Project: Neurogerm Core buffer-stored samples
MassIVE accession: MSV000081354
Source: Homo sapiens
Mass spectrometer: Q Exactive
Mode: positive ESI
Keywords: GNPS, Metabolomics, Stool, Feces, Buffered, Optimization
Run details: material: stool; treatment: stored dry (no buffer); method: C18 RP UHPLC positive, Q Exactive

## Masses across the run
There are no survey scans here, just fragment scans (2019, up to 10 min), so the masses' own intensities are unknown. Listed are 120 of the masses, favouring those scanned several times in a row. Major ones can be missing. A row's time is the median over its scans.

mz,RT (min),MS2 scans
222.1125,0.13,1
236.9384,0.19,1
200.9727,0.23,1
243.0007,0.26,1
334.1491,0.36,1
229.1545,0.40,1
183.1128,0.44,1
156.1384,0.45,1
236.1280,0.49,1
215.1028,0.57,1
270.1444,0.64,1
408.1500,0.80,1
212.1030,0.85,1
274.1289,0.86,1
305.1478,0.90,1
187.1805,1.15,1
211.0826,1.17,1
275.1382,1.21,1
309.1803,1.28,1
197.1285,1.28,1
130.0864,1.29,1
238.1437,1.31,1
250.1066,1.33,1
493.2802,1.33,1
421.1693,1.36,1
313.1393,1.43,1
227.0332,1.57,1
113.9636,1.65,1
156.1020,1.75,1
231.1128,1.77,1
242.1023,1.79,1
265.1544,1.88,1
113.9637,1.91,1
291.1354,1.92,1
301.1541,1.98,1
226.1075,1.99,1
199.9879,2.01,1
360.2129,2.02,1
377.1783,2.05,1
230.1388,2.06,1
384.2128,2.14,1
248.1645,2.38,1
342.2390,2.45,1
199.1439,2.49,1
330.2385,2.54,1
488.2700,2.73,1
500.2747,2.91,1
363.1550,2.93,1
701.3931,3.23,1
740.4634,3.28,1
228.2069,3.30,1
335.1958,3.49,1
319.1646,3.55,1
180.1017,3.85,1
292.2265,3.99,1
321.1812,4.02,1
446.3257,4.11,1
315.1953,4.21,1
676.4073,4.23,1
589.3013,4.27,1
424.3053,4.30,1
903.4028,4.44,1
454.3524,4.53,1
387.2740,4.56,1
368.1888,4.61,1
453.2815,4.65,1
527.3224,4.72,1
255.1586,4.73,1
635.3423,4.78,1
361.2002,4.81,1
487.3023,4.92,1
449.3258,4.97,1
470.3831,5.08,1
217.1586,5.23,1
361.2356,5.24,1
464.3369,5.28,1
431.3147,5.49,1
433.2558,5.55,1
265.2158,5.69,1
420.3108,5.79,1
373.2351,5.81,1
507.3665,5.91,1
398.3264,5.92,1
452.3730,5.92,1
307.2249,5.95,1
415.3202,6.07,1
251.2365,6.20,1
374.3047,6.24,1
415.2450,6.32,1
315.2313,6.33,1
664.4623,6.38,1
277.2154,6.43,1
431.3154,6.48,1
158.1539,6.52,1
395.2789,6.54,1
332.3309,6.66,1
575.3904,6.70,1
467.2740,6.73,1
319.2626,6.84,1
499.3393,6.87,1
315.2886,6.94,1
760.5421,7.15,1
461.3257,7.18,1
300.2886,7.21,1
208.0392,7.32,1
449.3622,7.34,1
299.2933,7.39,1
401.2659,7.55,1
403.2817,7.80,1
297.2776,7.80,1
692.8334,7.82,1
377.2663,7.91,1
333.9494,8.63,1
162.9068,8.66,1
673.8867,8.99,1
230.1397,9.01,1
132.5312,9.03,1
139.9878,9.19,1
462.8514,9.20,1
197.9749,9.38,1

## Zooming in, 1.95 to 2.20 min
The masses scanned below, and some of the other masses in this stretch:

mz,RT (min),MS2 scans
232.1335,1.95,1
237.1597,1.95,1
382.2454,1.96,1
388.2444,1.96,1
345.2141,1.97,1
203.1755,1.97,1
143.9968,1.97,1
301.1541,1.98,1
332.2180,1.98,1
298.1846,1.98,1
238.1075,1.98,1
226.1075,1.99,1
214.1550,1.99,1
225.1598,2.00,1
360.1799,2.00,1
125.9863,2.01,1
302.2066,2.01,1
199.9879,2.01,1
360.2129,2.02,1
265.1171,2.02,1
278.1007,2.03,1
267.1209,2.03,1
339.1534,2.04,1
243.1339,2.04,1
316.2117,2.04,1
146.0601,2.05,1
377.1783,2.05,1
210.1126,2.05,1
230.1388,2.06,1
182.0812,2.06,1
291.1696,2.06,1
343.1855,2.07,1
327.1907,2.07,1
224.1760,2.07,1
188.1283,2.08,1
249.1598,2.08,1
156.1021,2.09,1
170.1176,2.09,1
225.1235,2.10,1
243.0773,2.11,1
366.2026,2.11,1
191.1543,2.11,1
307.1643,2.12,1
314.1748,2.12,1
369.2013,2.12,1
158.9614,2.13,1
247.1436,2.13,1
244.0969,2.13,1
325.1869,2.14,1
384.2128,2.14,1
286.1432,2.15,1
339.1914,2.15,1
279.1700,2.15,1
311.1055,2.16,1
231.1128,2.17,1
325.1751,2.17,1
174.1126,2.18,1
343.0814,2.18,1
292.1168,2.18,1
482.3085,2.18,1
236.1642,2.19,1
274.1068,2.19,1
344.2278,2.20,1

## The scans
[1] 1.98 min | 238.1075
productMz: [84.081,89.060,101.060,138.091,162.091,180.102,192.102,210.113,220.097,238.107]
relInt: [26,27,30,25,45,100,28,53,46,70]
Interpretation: Composition C12H16NO4+; not identified further.
Assigned peaks:
  m/z 84.081 C5H10N+ (C7H6O4 lost)
  m/z 89.060 C4H9O2+ (C8H7NO2 lost)
  m/z 101.060 C5H9O2+ (C7H7NO2 lost)
  m/z 138.091 C8H12NO+ (C4H4O3 lost)
  m/z 162.091 C10H12NO+ (C2H4O3 lost)
  m/z 180.102 C10H14NO2+ (C2H2O2 lost)
  m/z 192.102 C11H14NO2+ (CH2O2 lost)
  m/z 210.113 C11H16NO3+ (CO lost)
  m/z 220.097 C12H14NO3+ (H2O lost)
  m/z 238.107 C12H16NO4+ (precursor)

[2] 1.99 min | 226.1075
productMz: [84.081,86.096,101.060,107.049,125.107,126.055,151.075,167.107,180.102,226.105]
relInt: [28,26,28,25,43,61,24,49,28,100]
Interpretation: Precursor loses CH2O2 to 180.102, C2H5NO2 to 151.075. By mass alone: 126.055 C6H8NO2+, 107.049 C7H7O+, 101.060 C5H9O2+, 86.096 C5H12N+, 84.081 C5H10N+. Often a marker: 86.096 (leucine or isoleucine immonium), 84.081 (lysine or pipecolate immonium); isomers are possible.

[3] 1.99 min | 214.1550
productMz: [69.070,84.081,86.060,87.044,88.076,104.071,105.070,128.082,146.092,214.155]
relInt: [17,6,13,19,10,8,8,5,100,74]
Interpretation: C10H20N3O2+; most likely C10H19N3O2 as [M+H]+. No structure assigned.
Structure candidates for C10H19N3O2 [M+H]+, most likely first:
  21% CC(C)=CCNC(N)=NCCCC(=O)O
  10% N-(3-carboxypropyl)-N-(3-methyl-2-butenyl) guanidine, CC(C)=CCN(CCCC(=O)O)C(=N)N
  6% CC(C)=CCOC(=O)CCCN=C(N)N (in silico)
  63% other
Assigned peaks:
  m/z 69.070 C5H9+ (C5H11N3O2 lost)
  m/z 84.081 C5H10N+ (C5H10N2O2 lost)
  m/z 86.060 C4H8NO+ (C6H12N2O lost)
  m/z 87.044 C4H7O2+ (C6H13N3 lost)
  m/z 88.076 C4H10NO+ (C6H10N2O lost)
  m/z 104.071 C4H10NO2+ (C6H10N2 lost)
  m/z 105.070 C8H9+
  m/z 128.082 C5H10N3O+ (C5H10O lost)
  m/z 146.092 C5H12N3O2+ (C5H8 lost)
  m/z 214.155 C10H20N3O2+ (precursor)

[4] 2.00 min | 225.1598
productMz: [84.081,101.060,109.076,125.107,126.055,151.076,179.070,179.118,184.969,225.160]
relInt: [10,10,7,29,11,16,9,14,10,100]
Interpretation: Tentative composition C12H21N2O2+.
Assigned peaks:
  m/z 84.081 C5H10N+ (C7H11NO2 lost)
  m/z 101.060 C5H9O2+ (C7H12N2 lost)
  m/z 109.076 C6H9N2+ (C6H12O2 lost)
  m/z 125.107 C7H13N2+ (C5H8O2 lost)
  m/z 126.055 C6H8NO2+ (C6H13N lost)
  m/z 151.076 C9H11O2+ (C3H10N2 lost)
  m/z 179.118 C10H15N2O+ (C2H6O lost)
  m/z 225.160 C12H21N2O2+ (precursor)

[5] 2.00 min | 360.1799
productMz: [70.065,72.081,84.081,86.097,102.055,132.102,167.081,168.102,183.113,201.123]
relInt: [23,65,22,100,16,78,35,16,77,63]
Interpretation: Tentative composition C20H26NO5+.
Assigned peaks:
  m/z 70.065 C4H8N+
  m/z 72.081 C4H10N+
  m/z 84.081 C5H10N+
  m/z 86.097 C5H12N+
  m/z 102.055 C4H8NO2+
  m/z 132.102 C6H14NO2+
  m/z 168.102 C9H14NO2+ (C11H12O3 lost)

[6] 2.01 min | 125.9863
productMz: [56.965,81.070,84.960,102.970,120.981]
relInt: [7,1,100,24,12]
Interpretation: Likely calcium adduct ion: CaC3H4NO2+.

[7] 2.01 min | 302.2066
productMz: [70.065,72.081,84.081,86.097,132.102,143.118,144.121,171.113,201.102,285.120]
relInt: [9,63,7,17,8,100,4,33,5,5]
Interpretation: C14H28N3O4+; most likely C14H27N3O4 as [M+H]+. No structure assigned.
Structure candidates for C14H27N3O4 [M+H]+, most likely first:
  17% Ala-Val-Ile, CCC(C)C(NC(=O)C(NC(=O)C(C)N)C(C)C)C(=O)O
  12% Ala-Val-Leu, CC(C)CC(NC(=O)C(NC(=O)C(C)N)C(C)C)C(=O)O
  71% other
Assigned peaks:
  m/z 70.065 C4H8N+
  m/z 72.081 C4H10N+
  m/z 84.081 C5H10N+
  m/z 86.097 C5H12N+
  m/z 132.102 C6H14NO2+ (C8H14N2O2 lost)
  m/z 143.118 C7H15N2O+ (C7H13NO3 lost)
  m/z 171.113 C8H15N2O2+ (C6H13NO2 lost)

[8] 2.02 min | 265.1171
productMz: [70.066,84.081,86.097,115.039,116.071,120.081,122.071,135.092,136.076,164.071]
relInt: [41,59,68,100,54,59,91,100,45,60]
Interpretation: Tentative composition C11H18N2NaO4+. Another ion of the same compound would help confirm this.
Assigned peaks:
  m/z 70.066 C4H8N+ (C7H10NNaO4 lost)
  m/z 84.081 C5H10N+ (C6H8NNaO4 lost)
  m/z 86.097 C5H12N+ (C6H6NNaO4 lost)
  m/z 115.039 C5H7O3+ (C6H11N2NaO lost)
  m/z 116.071 C5H10NO2+ (C6H8NNaO2 lost)
  m/z 120.081 C8H10N+ (C3H8NNaO4 lost)
  m/z 135.092 C8H11N2+ (C3H7NaO4 lost)
  m/z 136.076 C8H10NO+ (C3H8NNaO3 lost)
  m/z 164.071 C9H10NO2+

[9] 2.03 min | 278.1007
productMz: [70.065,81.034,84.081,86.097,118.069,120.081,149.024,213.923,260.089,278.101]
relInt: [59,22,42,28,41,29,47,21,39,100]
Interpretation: Tentative composition C14H16NO5+. This scan alone may not settle the call.
Assigned peaks:
  m/z 70.065 C4H8N+
  m/z 81.034 C5H5O+ (C9H11NO4 lost)
  m/z 84.081 C5H10N+ (C9H6O5 lost)
  m/z 120.081 C8H10N+ (C6H6O5 lost)
  m/z 149.024 C8H5O3+ (C6H11NO2 lost)
  m/z 278.101 C14H16NO5+ (precursor)

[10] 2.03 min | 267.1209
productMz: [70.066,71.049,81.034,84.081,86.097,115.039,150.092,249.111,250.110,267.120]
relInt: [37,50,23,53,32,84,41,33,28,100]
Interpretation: Precursor loses H2O to 249.111. By mass alone: 150.092 C9H12NO+, 115.039 C5H7O3+, 86.097 C5H12N+, 84.081 C5H10N+, 81.034 C5H5O+, 71.049 C4H7O+, 70.066 C4H8N+. Often a marker: 86.097 (leucine or isoleucine immonium), 84.081 (lysine or pipecolate immonium), 70.066 (proline immonium); isomers are possible.

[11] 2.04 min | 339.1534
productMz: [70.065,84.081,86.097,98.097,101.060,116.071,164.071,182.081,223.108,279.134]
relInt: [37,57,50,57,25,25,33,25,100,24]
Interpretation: Tentative composition C16H23N2O6+.
Assigned peaks:
  m/z 70.065 C4H8N+
  m/z 84.081 C5H10N+
  m/z 86.097 C5H12N+
  m/z 98.097 C6H12N+
  m/z 101.060 C5H9O2+
  m/z 116.071 C5H10NO2+
  m/z 164.071 C9H10NO2+ (C7H13NO4 lost)
  m/z 182.081 C9H12NO3+ (C7H11NO3 lost)
  m/z 223.108 C11H15N2O3+ (C5H8O3 lost)
  m/z 279.134 C14H19N2O4+ (C2H4O2 lost)

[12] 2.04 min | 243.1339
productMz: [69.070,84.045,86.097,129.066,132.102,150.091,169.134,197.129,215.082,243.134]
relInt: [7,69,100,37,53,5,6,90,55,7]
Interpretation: Composition C11H19N2O4+; not identified further. Class: Carboxylic acids and derivatives.
Assigned peaks:
  m/z 69.070 C5H9+ (C6H10N2O4 lost)
  m/z 84.045 C4H6NO+ (C7H13NO3 lost)
  m/z 86.097 C5H12N+ (C6H7NO4 lost)
  m/z 129.066 C5H9N2O2+ (C6H10O2 lost)
  m/z 132.102 C6H14NO2+ (C5H5NO2 lost)
  m/z 150.091 C9H12NO+ (C2H7NO3 lost)
  m/z 169.134 C9H17N2O+ (C2H2O3 lost)
  m/z 197.129 C10H17N2O2+ (CH2O2 lost)
  m/z 243.134 C11H19N2O4+ (precursor)

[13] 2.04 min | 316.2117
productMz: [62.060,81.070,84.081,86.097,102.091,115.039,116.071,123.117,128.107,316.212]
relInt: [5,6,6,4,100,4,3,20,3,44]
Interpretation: C16H30NO5+; most likely C16H29NO5 as [M+H]+. No structure assigned. Class: Fatty Acyls.
Structure candidates for C16H29NO5 [M+H]+, most likely first:
  11% COC(=O)CCC(=O)OCCN1C(C)(C)CC(O)CC1(C)C
  3% CC1(C)CC(OC(=O)CCCC(=O)O)CC(C)(C)N1CCO (in silico)
  3% COC(=O)CCC(=O)OC1CC(C)(C)N(CCO)C(C)(C)C1 (in silico)
  83% other
Assigned peaks:
  m/z 62.060 C2H8NO+
  m/z 81.070 C6H9+
  m/z 84.081 C5H10N+
  m/z 102.091 C5H12NO+
  m/z 123.117 C9H15+ (C7H15NO5 lost)
  m/z 316.212 C16H30NO5+ (precursor)

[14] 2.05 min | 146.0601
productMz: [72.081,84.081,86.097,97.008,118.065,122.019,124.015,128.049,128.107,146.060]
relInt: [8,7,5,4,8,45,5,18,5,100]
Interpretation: Composition C9H8NO+; not identified further.

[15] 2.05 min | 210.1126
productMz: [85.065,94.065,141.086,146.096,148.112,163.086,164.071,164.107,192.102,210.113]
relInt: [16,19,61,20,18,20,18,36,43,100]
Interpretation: C11H16NO3+; most likely C11H15NO3 as [M+H]+. No structure assigned.
Assigned peaks:
  m/z 85.065 C5H9O+ (C6H7NO2 lost)
  m/z 94.065 C6H8N+ (C5H8O3 lost)
  m/z 146.096 C10H12N+ (CH2O2 + H2O lost)
  m/z 148.112 C10H14N+ (CH2O3 lost)
  m/z 164.071 C9H10NO2+ (C2H6O lost)
  m/z 164.107 C10H14NO+ (CH2O2 lost)
  m/z 192.102 C11H14NO2+ (H2O lost)
  m/z 210.113 C11H16NO3+ (precursor)

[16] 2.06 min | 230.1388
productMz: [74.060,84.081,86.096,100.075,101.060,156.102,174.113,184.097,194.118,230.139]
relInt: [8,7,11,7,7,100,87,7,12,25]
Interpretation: C11H20NO4+; most likely C11H19NO4 as [M+H]+. No structure assigned.
Assigned peaks:
  m/z 74.060 C3H8NO+ (C8H12O3 lost)
  m/z 84.081 C5H10N+ (C6H10O4 lost)
  m/z 86.096 C5H12N+ (C6H8O4 lost)
  m/z 100.075 C5H10NO+ (C6H10O3 lost)
  m/z 101.060 C5H9O2+ (C6H11NO2 lost)
  m/z 156.102 C8H14NO2+ (C3H6O2 lost)
  m/z 174.113 C8H16NO3+ (C3H4O lost)
  m/z 184.097 C9H14NO3+ (C2H6O lost)
  m/z 194.118 C11H16NO2+ (2 H2O lost)
  m/z 230.139 C11H20NO4+ (precursor)

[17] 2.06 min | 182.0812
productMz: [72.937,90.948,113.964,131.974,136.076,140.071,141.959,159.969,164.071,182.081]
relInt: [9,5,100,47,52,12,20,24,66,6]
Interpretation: Tentative composition C9H12NO3+. Some main peaks are unassigned, so the spectrum may be mixed.

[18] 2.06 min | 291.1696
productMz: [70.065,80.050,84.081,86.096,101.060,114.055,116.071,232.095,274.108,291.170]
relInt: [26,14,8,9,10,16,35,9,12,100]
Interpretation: C16H23N2O3+; most likely C16H23N2O3 as [M]+. No structure assigned. Class: Carboxylic acids and derivatives.
Structure candidates for C16H23N2O3 [M]+, most likely first:
  22% O=C(O)C1CCCN1C(=O)CCCCC[n+]1ccccc1 (in silico)
  78% other
Assigned peaks:
  m/z 70.065 C4H8N+
  m/z 80.050 C5H6N+
  m/z 84.081 C5H10N+
  m/z 86.096 C5H12N+
  m/z 101.060 C5H9O2+ (C11H14N2O lost)
  m/z 114.055 C5H8NO2+ (C11H15NO lost)
  m/z 116.071 C5H10NO2+ (C11H13NO lost)
  m/z 291.170 C16H23N2O3+ (precursor)

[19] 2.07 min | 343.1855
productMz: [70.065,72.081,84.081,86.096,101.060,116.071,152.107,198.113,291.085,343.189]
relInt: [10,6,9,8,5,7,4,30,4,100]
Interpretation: Candidate ion formulas, none certain: C16H27N2O6+, score 0.42. By mass alone: 116.071 C5H10NO2+, 86.096 C5H12N+, 84.081 C5H10N+, 72.081 C4H10N+, 70.065 C4H8N+. Often a marker: 86.096 (leucine or isoleucine immonium), 84.081 (lysine or pipecolate immonium), 70.065 (proline immonium); isomers are possible.

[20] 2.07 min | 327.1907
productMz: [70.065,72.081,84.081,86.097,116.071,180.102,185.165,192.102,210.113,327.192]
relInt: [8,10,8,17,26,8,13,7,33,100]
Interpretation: Tentative composition C16H27N2O5+.
Assigned peaks:
  m/z 70.065 C4H8N+
  m/z 72.081 C4H10N+
  m/z 84.081 C5H10N+
  m/z 86.097 C5H12N+
  m/z 116.071 C5H10NO2+
  m/z 180.102 C10H14NO2+ (C6H13NO3 lost)
  m/z 185.165 C10H21N2O+ (C6H6O4 lost)
  m/z 192.102 C11H14NO2+ (C5H13NO3 lost)
  m/z 210.113 C11H16NO3+ (C5H11NO2 lost)
  m/z 327.192 C16H27N2O5+ (precursor)

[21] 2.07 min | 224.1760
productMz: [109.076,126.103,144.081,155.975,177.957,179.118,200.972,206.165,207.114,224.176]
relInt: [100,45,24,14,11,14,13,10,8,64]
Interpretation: C12H22N3O+; most likely C12H21N3O as [M+H]+. No structure assigned.
Assigned peaks:
  m/z 109.076 C6H9N2+ (C6H13NO lost)
  m/z 126.103 C6H12N3+ (C6H10O lost)
  m/z 179.118 C10H15N2O+ (C2H7N lost)
  m/z 206.165 C12H20N3+ (H2O lost)
  m/z 224.176 C12H22N3O+ (precursor)

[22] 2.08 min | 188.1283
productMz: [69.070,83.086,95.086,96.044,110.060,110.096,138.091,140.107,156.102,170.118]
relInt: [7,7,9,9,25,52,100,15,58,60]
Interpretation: C9H18NO3+; most likely C9H17NO3 as [M+H]+. No structure assigned.
Assigned peaks:
  m/z 69.070 C5H9+ (C4H9NO3 lost)
  m/z 83.086 C6H11+ (C3H7NO3 lost)
  m/z 95.086 C7H11+ (C2H7NO3 lost)
  m/z 96.044 C5H6NO+
  m/z 110.060 C6H8NO+
  m/z 110.096 C7H12N+ (C2H6O3 lost)
  m/z 138.091 C8H12NO+
  m/z 140.107 C8H14NO+ (CH4O2 lost)
  m/z 156.102 C8H14NO2+ (CH4O lost)
  m/z 170.118 C9H16NO2+ (H2O lost)

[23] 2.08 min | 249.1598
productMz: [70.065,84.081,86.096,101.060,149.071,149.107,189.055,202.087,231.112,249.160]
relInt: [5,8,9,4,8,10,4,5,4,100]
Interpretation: Tentative composition C14H21N2O2+. This scan alone may not settle the call.
Assigned peaks:
  m/z 70.065 C4H8N+ (C10H13NO2 lost)
  m/z 84.081 C5H10N+ (C9H11NO2 lost)
  m/z 86.096 C5H12N+ (C9H9NO2 lost)
  m/z 101.060 C5H9O2+ (C9H12N2 lost)
  m/z 149.071 C8H9N2O+ (C6H12O lost)
  m/z 149.107 C9H13N2+ (C5H8O2 lost)
  m/z 249.160 C14H21N2O2+ (precursor)

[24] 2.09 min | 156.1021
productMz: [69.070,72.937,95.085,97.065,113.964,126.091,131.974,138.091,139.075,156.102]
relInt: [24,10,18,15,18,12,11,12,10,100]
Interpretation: C8H14NO2+; most likely C8H13NO2 as [M+H]+. No structure assigned.
Assigned peaks:
  m/z 69.070 C5H9+ (C3H5NO2 lost)
  m/z 95.085 C7H11+ (CH3NO2 lost)
  m/z 97.065 C6H9O+ (C2H5NO lost)
  m/z 126.091 C7H12NO+ (CH2O lost)
  m/z 138.091 C8H12NO+ (H2O lost)
  m/z 139.075 C8H11O2+ (NH3 lost)
  m/z 156.102 C8H14NO2+ (precursor)

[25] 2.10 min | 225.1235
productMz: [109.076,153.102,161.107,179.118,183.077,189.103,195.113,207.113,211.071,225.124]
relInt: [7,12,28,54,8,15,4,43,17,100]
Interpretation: Composition C11H17N2O3+; not identified further.
Assigned peaks:
  m/z 109.076 C6H9N2+ (C5H8O3 lost)
  m/z 153.102 C8H13N2O+ (C3H4O2 lost)
  m/z 161.107 C10H13N2+ (CH2O2 + H2O lost)
  m/z 179.118 C10H15N2O+ (CH2O2 lost)
  m/z 183.077 C8H11N2O3+ (C3H6 lost)
  m/z 189.103 C11H13N2O+ (2 H2O lost)
  m/z 195.113 C10H15N2O2+ (CH2O lost)
  m/z 207.113 C11H15N2O2+ (H2O lost)
  m/z 225.124 C11H17N2O3+ (precursor)

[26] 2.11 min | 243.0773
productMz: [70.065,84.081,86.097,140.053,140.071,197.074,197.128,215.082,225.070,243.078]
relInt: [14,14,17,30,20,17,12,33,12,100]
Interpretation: Precursor loses CO to 215.082.

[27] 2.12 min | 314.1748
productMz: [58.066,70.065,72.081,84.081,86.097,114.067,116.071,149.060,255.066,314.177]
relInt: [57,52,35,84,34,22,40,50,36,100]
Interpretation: C19H24NO3+; most likely C19H24NO3 as [M]+. No structure assigned. Class: Isoquinolines and derivatives. This scan alone may not settle the call.
Structure candidates for C19H24NO3 [M]+, most likely first:
  14% Oblongine, COc1ccc2c(c1O)C(Cc1ccc(O)cc1)[N+](C)(C)CC2
  9% Lotusine, COc1cc2c(cc1O)CC[N+](C)(C)C2Cc1ccc(O)cc1
  77% other
Assigned peaks:
  m/z 58.066 C3H8N+
  m/z 70.065 C4H8N+
  m/z 72.081 C4H10N+
  m/z 84.081 C5H10N+
  m/z 86.097 C5H12N+
  m/z 116.071 C5H10NO2+ (C14H14O lost)
  m/z 149.060 C9H9O2+ (C10H15NO lost)
  m/z 314.177 C19H24NO3+ (precursor)

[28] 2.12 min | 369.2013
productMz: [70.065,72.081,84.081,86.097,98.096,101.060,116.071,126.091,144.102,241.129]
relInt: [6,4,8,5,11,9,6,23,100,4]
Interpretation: Candidate ion formulas, none certain: C18H29N2O6+, score 0.51. If C18H29N2O6+: fragment formulas: 144.102 C7H14NO2+, 126.091 C7H12NO+, 116.071 C5H10NO2+, 101.060 C5H9O2+, 98.096 C6H12N+, 86.097 C5H12N+, 84.081 C5H10N+, 70.065 C4H8N+.

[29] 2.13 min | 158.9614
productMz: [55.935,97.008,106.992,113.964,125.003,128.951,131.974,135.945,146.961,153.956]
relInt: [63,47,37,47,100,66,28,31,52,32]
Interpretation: Likely salt cluster ion.

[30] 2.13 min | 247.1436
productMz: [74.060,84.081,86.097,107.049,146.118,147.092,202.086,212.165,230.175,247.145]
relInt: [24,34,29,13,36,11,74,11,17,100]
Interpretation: Tentative composition C14H19N2O2+.
Assigned peaks:
  m/z 74.060 C3H8NO+ (C11H11NO lost)
  m/z 84.081 C5H10N+ (C9H9NO2 lost)
  m/z 86.097 C5H12N+ (C9H7NO2 lost)
  m/z 107.049 C7H7O+ (C7H12N2O lost)
  m/z 147.092 C9H11N2+ (C5H8O2 lost)
  m/z 202.086 C12H12NO2+ (C2H7N lost)
  m/z 247.145 C14H19N2O2+ (precursor)

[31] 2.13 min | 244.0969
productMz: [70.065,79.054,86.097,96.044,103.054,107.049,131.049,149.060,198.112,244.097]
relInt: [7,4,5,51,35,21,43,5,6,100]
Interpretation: Composition C14H14NO3+; not identified further.
Assigned peaks:
  m/z 70.065 C4H8N+ (C10H6O3 lost)
  m/z 79.054 C6H7+ (C8H7NO3 lost)
  m/z 96.044 C5H6NO+ (C9H8O2 lost)
  m/z 103.054 C8H7+ (C6H7NO3 lost)
  m/z 107.049 C7H7O+ (C7H7NO2 lost)
  m/z 131.049 C9H7O+ (C5H7NO2 lost)
  m/z 149.060 C9H9O2+ (C5H5NO lost)
  m/z 244.097 C14H14NO3+ (precursor)

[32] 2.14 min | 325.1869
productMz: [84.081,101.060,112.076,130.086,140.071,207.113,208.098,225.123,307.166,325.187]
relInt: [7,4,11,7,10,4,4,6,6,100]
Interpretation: Candidate ion formulas, none certain: C15H25N4O4+, score 0.24. By mass alone: 130.086 C6H12NO2+, 112.076 C6H10NO+, 101.060 C5H9O2+, 84.081 C5H10N+. Often a marker: 84.081 (lysine or pipecolate immonium); isomers are possible.

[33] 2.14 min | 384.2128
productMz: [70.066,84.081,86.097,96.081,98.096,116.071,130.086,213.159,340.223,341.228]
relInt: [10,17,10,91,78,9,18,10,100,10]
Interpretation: Tentative composition C18H30N3O6+. Another ion of the same compound would help confirm this.
Assigned peaks:
  m/z 70.066 C4H8N+
  m/z 84.081 C5H10N+
  m/z 86.097 C5H12N+
  m/z 96.081 C6H10N+
  m/z 98.096 C6H12N+
  m/z 116.071 C5H10NO2+
  m/z 130.086 C6H12NO2+
  m/z 213.159 C11H21N2O2+ (C7H9NO4 lost)
  m/z 340.223 C17H30N3O4+ (CO2 lost)

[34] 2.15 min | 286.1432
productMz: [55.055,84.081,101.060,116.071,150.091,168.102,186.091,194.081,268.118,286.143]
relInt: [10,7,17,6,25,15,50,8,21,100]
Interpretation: Composition C17H20NO3+; not identified further.
Assigned peaks:
  m/z 55.055 C4H7+
  m/z 84.081 C5H10N+
  m/z 101.060 C5H9O2+ (C12H11NO lost)
  m/z 116.071 C5H10NO2+ (C12H10O lost)
  m/z 150.091 C9H12NO+ (C8H8O2 lost)
  m/z 168.102 C9H14NO2+ (C8H6O lost)
  m/z 186.091 C12H12NO+ (C5H8O2 lost)
  m/z 194.081 C10H12NO3+ (C7H8 lost)
  m/z 286.143 C17H20NO3+ (precursor)

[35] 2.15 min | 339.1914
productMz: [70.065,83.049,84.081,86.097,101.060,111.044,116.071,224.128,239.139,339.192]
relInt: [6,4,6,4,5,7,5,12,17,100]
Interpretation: Tentative composition C17H27N2O5+.
Assigned peaks:
  m/z 70.065 C4H8N+
  m/z 83.049 C5H7O+
  m/z 84.081 C5H10N+
  m/z 86.097 C5H12N+
  m/z 101.060 C5H9O2+
  m/z 111.044 C6H7O2+
  m/z 116.071 C5H10NO2+
  m/z 224.128 C12H18NO3+ (C5H9NO2 lost)
  m/z 239.139 C12H19N2O3+ (C5H8O2 lost)
  m/z 339.192 C17H27N2O5+ (precursor)

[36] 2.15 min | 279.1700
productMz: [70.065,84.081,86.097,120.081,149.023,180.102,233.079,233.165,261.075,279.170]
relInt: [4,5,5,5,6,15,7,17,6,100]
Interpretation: C15H23N2O3+; most likely C15H22N2O3 as [M+H]+. No structure assigned.
Assigned peaks:
  m/z 70.065 C4H8N+
  m/z 84.081 C5H10N+ (C10H13NO3 lost)
  m/z 86.097 C5H12N+ (C10H11NO3 lost)
  m/z 120.081 C8H10N+ (C7H13NO3 lost)
  m/z 149.023 C8H5O3+ (C7H18N2 lost)
  m/z 180.102 C10H14NO2+ (C5H9NO lost)
  m/z 233.165 C14H21N2O+ (CH2O2 lost)
  m/z 279.170 C15H23N2O3+ (precursor)

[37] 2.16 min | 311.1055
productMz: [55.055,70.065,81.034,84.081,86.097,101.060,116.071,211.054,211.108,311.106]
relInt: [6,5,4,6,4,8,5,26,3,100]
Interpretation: Candidate ion formulas, none certain: C14H19N2O4S+, score 0.46. By mass alone: 116.071 C5H10NO2+, 86.097 C5H12N+, 84.081 C5H10N+, 81.034 C5H5O+, 70.065 C4H8N+, 55.055 C4H7+. Often a marker: 84.081 (lysine or pipecolate immonium), 70.065 (proline immonium); isomers are possible.

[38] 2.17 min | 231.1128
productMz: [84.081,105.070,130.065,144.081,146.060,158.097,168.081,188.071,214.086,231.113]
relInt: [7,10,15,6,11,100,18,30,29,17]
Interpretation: Putatively Tetrahydroharman-3-carboxylic acid (C13H14N2O2, [M+H]+): CC1NC(C(=O)O)Cc2c1[nH]c1ccccc21. Compound class: Alkaloids and derivatives > Harmala alkaloids.
Assigned peaks:
  m/z 130.065 C9H8N+ indolylmethyl (quinolinium)
  m/z 144.081 C10H10N+ (C3H5NO2 lost)
  m/z 146.060 C9H8NO+ (C4H7NO lost)
  m/z 158.097 C11H12N+ (C2H3NO2 lost)
  m/z 168.081 C12H10N+ (CH5NO2 lost)
  m/z 188.071 C11H10NO2+ (C2H5N lost)
  m/z 214.086 C13H12NO2+ (NH3 lost)
  m/z 231.113 C13H15N2O2+ (precursor)

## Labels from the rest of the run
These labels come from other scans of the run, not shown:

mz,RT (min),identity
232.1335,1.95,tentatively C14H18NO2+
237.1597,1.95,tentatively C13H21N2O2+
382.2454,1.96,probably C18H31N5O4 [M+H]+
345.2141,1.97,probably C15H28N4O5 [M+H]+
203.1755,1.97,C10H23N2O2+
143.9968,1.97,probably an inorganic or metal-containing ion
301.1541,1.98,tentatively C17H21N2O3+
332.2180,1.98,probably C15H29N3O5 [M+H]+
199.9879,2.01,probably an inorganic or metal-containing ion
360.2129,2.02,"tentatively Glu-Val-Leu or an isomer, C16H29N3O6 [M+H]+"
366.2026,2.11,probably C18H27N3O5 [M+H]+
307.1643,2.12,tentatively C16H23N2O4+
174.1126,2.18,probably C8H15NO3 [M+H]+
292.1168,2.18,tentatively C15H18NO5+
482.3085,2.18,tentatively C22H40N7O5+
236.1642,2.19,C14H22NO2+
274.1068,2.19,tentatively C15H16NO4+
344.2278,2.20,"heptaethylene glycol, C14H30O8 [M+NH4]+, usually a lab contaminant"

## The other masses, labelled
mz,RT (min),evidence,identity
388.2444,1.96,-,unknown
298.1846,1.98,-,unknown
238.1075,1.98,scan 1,C12H16NO4+
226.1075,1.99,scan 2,unknown
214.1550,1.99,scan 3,probably C10H19N3O2 [M+H]+
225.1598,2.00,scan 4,tentatively C12H21N2O2+
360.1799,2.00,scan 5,tentatively C20H26NO5+
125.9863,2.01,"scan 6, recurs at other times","probably a calcium adduct ion (perhaps background, or a peak's tail)"
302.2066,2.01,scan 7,probably C14H27N3O4 [M+H]+
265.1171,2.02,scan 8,tentatively C11H18N2NaO4+
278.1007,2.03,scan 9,tentatively C14H16NO5+
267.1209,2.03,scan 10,unknown
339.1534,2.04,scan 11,tentatively C16H23N2O6+
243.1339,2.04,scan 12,C11H19N2O4+
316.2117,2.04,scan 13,probably C16H29NO5 [M+H]+
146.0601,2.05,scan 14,probably C9H8NO+
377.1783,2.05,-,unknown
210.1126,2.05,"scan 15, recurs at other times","probably C11H15NO3 [M+H]+ (perhaps background, or a peak's tail)"
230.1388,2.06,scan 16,probably C11H19NO4 [M+H]+
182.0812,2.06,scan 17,tentatively C9H12NO3+ (the spectrum may be mixed)
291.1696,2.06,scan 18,probably C16H23N2O3 [M]+
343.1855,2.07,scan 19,unknown
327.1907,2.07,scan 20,tentatively C16H27N2O5+
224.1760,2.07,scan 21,probably C12H21N3O [M+H]+
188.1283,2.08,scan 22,probably C9H17NO3 [M+H]+
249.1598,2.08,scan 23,tentatively C14H21N2O2+
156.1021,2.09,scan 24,probably C8H13NO2 [M+H]+
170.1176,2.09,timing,probably [M+H-H2O]+ of the molecule that gives 188.1283 (C9H17NO3)
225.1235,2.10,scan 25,C11H17N2O3+
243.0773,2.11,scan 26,unknown
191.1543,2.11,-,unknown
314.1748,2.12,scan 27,probably C19H24NO3 [M]+
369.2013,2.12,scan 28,unknown
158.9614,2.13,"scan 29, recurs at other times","probably a salt cluster ion (perhaps background, or a peak's tail)"
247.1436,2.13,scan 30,tentatively C14H19N2O2+
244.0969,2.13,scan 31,C14H14NO3+
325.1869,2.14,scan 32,unknown
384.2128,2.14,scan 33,tentatively C18H30N3O6+
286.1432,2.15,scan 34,C17H20NO3+
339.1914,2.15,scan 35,tentatively C17H27N2O5+
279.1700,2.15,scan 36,probably C15H22N2O3 [M+H]+
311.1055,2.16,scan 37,unknown
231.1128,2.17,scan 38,"putatively Tetrahydroharman-3-carboxylic acid, C13H14N2O2 [M+H]+"
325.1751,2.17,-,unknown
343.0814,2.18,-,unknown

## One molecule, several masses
- At 2.08 min, 2 masses probably come from one molecule, C9H17NO3: 188.1283 [M+H]+ and 170.1176 [M+H-H2O]+.